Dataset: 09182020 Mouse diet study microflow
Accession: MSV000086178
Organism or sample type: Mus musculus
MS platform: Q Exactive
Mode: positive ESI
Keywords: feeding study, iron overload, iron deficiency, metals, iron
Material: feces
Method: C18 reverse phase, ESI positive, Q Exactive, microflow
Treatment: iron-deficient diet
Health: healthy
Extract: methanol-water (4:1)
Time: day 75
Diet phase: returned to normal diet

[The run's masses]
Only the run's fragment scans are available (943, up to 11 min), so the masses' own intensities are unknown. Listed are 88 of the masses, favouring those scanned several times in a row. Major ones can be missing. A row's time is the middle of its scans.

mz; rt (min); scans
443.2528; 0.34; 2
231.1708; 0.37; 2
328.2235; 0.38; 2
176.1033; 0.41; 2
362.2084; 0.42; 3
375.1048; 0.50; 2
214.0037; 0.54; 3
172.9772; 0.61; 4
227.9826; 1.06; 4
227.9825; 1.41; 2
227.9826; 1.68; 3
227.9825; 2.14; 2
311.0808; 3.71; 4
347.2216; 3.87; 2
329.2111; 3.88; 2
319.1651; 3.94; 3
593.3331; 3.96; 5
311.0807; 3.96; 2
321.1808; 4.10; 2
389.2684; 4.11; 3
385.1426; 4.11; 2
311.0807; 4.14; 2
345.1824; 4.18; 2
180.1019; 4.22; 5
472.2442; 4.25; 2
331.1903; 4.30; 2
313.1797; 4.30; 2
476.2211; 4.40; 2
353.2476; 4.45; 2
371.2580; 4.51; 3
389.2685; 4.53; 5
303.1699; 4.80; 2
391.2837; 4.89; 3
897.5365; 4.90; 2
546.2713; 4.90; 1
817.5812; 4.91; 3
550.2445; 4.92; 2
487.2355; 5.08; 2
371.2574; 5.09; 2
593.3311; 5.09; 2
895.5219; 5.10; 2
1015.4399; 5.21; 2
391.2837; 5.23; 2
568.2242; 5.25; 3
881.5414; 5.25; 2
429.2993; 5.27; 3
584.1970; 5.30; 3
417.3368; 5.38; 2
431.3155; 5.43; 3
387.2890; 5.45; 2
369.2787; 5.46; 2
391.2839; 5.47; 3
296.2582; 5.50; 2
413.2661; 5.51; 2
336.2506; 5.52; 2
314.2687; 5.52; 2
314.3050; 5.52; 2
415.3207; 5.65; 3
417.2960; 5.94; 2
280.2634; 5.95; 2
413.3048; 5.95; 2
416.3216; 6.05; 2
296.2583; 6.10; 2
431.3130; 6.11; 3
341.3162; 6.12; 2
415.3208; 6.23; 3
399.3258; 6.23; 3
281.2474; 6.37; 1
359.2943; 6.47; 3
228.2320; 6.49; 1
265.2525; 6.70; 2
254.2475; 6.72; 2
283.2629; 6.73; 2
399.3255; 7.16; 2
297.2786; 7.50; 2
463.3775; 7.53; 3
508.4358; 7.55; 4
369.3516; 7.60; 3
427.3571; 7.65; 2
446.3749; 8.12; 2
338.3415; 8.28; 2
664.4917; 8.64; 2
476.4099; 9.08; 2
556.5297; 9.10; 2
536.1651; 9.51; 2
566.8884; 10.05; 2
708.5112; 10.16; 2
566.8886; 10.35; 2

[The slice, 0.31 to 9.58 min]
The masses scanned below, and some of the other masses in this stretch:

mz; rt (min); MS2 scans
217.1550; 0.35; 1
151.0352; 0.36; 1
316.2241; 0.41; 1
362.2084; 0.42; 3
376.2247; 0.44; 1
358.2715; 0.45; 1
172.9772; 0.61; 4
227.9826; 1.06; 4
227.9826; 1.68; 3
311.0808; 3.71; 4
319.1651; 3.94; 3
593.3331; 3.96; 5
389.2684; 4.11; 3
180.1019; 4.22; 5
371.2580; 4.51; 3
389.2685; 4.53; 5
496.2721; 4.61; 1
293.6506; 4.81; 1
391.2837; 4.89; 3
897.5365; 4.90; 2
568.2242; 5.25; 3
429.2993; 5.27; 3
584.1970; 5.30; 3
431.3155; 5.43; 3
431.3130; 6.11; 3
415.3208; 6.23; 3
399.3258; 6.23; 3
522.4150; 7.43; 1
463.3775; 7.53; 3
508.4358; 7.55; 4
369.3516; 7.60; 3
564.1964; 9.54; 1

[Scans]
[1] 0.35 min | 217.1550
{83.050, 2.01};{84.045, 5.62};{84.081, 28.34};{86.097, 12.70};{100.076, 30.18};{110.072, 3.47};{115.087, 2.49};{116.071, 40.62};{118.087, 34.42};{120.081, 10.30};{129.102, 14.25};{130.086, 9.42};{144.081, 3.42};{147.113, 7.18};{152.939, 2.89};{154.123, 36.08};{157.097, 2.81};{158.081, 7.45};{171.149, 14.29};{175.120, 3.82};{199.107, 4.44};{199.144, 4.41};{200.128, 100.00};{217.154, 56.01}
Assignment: Ion C10H21N2O3+, likely [M+H]+ of C10H20N2O3; structure open. Confidence 0.85. Likely class: Carboxylic acids and derivatives. This scan alone may not settle the call.
Ranked candidates for C10H20N2O3 [M+H]+: 2-(5-aminopentanoylamino)-3-methylbutanoic acid, CC(C)C(NC(=O)CCCCN)C(=O)O: 0.27; not listed: 0.73
Assigned peaks: m/z 217.154 C10H21N2O3+ precursor; m/z 200.128 C10H18NO3+; m/z 199.144 C10H19N2O2+; m/z 171.149 C9H19N2O+; m/z 158.081 C7H12NO3+; m/z 154.123 C9H16NO+; m/z 147.113 C6H15N2O2+; m/z 130.086 C6H12NO2+; m/z 129.102 C6H13N2O+; m/z 120.081 C8H10N+; m/z 118.087 C5H12NO2+; m/z 116.071 C5H10NO2+; m/z 100.076 C5H10NO+; m/z 86.097 C5H12N+; m/z 84.081 C5H10N+; m/z 84.045 C4H6NO+

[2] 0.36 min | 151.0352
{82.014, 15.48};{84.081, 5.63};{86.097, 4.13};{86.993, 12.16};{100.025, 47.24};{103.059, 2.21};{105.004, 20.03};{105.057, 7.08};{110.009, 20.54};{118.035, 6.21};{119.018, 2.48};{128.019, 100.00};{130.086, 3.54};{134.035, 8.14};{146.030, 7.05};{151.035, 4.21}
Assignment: Likely magnesium adduct ion: MgC5H7N2O2+. Confidence 0.79.

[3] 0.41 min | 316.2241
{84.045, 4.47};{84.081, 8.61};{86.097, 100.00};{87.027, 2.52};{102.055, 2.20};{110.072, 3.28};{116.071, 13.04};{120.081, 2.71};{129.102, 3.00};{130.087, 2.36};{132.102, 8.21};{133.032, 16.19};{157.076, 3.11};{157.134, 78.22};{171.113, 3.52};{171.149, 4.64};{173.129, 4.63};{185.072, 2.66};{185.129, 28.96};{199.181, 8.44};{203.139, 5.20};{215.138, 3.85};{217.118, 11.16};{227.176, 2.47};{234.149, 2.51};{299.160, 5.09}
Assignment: Tentatively Ala-Leu-Ile, CCC(C)C(NC(=O)C(CC(C)C)NC(=O)C(C)N)C(=O)O or a related isomer (C15H29N3O4, [M+H]+). Confidence 0.50.
Assigned peaks: m/z 217.118 C9H17N2O4+; m/z 203.139 C9H19N2O3+; m/z 199.181 C11H23N2O+; m/z 185.129 C9H17N2O2+; m/z 173.129 C8H17N2O2+; m/z 171.149 C9H19N2O+; m/z 157.134 C8H17N2O+; m/z 132.102 C6H14NO2+; m/z 116.071 C5H10NO2+; m/z 86.097 C5H12N+; m/z 84.081 C5H10N+; m/z 84.045 C4H6NO+

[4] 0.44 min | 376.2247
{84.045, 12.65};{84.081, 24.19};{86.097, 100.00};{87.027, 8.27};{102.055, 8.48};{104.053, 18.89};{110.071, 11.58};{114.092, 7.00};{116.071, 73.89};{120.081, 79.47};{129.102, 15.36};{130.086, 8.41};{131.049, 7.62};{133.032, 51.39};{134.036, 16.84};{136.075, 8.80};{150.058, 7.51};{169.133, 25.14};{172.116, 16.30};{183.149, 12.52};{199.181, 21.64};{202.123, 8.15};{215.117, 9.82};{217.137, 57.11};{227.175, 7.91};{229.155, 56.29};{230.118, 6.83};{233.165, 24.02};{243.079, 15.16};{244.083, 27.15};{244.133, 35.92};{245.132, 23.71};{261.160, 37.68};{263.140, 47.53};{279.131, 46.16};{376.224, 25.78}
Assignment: By mass alone: 130.086 C6H12NO2+, 129.102 C6H13N2O+, 120.081 C8H10N+, 116.071 C5H10NO2+, 114.092 C6H12NO+, 110.071 C5H8N3+, 102.055 C4H8NO2+, 86.097 C5H12N+, 84.081 C5H10N+, 84.045 C4H6NO+. Possible markers: 120.081 (phenylalanine immonium), 86.097 (leucine or isoleucine immonium), 84.081 (lysine or pipecolate immonium).

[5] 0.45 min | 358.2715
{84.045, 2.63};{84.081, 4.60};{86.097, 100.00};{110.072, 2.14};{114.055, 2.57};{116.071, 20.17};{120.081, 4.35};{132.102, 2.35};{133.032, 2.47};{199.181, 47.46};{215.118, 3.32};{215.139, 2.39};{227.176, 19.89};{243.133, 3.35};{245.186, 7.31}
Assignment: Ion C18H36N3O4+, likely [M+H]+ of C18H35N3O4; structure open. Confidence 0.95.
Ranked candidates for C18H35N3O4 [M+H]+: Leu-leu-leu, CC(C)CC(N)C(=O)NC(CC(C)C)C(=O)NC(CC(C)C)C(=O)O: 0.15; Ile-Ile-Ile, CCC(C)C(N)C(=O)NC(C(=O)NC(C(=O)O)C(C)CC)C(C)CC: 0.04; not listed: 0.81
Assigned peaks: m/z 245.186 C12H25N2O3+; m/z 227.176 C12H23N2O2+; m/z 199.181 C11H23N2O+; m/z 120.081 C8H10N+; m/z 116.071 C5H10NO2+; m/z 86.097 C5H12N+; m/z 84.081 C5H10N+

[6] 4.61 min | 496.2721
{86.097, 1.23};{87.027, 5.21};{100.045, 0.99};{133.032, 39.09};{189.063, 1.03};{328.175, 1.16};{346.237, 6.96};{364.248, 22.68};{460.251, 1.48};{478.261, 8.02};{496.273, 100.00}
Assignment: Tentative formulas, best first: C26H42NO6S+, score 0.88. Assuming C26H42NO6S+: assigned ions: 364.248 C21H34NO4+, 133.032 C5H9O2S+, 87.027 C4H7S+.

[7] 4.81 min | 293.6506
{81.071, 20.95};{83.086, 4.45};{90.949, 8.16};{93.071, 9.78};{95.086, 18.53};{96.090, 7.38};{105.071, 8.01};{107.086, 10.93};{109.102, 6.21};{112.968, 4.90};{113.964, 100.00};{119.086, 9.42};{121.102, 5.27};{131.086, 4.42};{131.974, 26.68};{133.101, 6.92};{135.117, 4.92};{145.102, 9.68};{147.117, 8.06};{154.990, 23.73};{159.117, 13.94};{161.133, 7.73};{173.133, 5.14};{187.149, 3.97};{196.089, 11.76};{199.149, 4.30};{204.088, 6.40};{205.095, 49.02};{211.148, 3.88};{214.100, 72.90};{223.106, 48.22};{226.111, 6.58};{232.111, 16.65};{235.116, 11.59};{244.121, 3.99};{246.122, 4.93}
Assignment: Not annotated.

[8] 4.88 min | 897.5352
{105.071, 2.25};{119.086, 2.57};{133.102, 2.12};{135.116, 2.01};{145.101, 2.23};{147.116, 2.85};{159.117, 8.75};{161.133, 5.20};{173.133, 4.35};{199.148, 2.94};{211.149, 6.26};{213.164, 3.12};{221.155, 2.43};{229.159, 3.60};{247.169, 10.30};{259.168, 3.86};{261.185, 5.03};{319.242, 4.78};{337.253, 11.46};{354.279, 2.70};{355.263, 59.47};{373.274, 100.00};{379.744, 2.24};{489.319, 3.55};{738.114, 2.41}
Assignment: By mass alone: 161.133 C12H17+, 159.117 C12H15+.

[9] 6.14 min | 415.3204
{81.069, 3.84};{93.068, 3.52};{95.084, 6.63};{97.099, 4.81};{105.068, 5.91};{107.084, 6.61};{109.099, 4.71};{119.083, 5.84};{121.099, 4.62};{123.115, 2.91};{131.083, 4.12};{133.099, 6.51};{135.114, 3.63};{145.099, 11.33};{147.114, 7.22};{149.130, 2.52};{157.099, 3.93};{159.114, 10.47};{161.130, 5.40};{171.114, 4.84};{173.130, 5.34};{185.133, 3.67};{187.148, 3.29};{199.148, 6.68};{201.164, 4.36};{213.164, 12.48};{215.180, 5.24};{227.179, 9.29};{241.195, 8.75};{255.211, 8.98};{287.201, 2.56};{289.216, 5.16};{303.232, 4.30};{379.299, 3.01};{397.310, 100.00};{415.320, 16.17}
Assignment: Composition C27H43O3+; not identified further. This scan alone may not settle the call. Confidence 0.97.
Assigned peaks: m/z 415.320 C27H43O3+ precursor; m/z 397.310 C27H41O2+; m/z 303.232 C20H31O2+; m/z 289.216 C19H29O2+; m/z 255.211 C19H27+; m/z 241.195 C18H25+; m/z 227.179 C17H23+; m/z 215.180 C16H23+; m/z 213.164 C16H21+; m/z 201.164 C15H21+; m/z 199.148 C15H19+

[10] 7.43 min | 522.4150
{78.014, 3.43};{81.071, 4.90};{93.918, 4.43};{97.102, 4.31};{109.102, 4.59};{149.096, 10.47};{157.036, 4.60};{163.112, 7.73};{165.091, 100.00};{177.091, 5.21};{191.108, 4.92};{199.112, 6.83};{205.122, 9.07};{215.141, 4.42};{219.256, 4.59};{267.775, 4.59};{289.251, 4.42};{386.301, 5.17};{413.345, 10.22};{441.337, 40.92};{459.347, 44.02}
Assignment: Ion C31H56NO5+, likely [M+NH4]+ of C31H52O5; structure open. Confidence 0.90. Likely class: Prenol lipids.
Assigned peaks: m/z 459.347 C29H47O4+; m/z 441.337 C29H45O3+; m/z 205.122 C13H17O2+; m/z 199.112 C14H15O+; m/z 191.108 C12H15O2+; m/z 177.091 C11H13O2+; m/z 165.091 C10H13O2+; m/z 163.112 C11H15O+; m/z 149.096 C10H13O+; m/z 109.102 C8H13+; m/z 97.102 C7H13+; m/z 81.071 C6H9+

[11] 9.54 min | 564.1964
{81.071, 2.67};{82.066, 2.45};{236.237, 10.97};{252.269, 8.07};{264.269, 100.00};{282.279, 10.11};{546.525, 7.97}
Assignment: Tentative formulas, best first: C20H40NO13P2+, score 0.27.

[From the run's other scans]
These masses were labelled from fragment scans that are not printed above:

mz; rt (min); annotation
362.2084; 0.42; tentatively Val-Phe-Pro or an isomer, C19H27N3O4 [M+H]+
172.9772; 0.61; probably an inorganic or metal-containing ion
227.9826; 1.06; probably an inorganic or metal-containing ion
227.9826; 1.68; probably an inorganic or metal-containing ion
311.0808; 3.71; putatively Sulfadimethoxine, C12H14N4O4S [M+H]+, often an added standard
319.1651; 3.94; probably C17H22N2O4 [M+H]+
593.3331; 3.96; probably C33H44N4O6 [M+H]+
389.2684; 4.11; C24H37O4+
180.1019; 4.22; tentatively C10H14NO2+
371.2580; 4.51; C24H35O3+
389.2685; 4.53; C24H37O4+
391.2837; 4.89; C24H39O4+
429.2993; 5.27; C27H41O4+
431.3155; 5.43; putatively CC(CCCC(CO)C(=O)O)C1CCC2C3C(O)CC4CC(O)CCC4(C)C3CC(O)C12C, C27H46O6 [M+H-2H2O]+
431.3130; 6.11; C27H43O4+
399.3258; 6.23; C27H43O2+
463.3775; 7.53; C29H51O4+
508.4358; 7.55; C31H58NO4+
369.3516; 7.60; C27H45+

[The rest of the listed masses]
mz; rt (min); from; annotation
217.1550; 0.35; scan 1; probably C10H20N2O3 [M+H]+
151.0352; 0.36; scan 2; probably a magnesium adduct ion
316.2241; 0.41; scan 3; tentatively Ala-Leu-Ile or an isomer, C15H29N3O4 [M+H]+
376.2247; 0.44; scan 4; no label
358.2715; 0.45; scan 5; probably C18H35N3O4 [M+H]+
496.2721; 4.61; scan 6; no label
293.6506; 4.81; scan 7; no label
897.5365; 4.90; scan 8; no label
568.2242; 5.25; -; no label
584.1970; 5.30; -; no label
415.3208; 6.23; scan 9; probably C27H43O3+
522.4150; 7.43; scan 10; probably C31H52O5 [M+NH4]+
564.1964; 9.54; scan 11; no label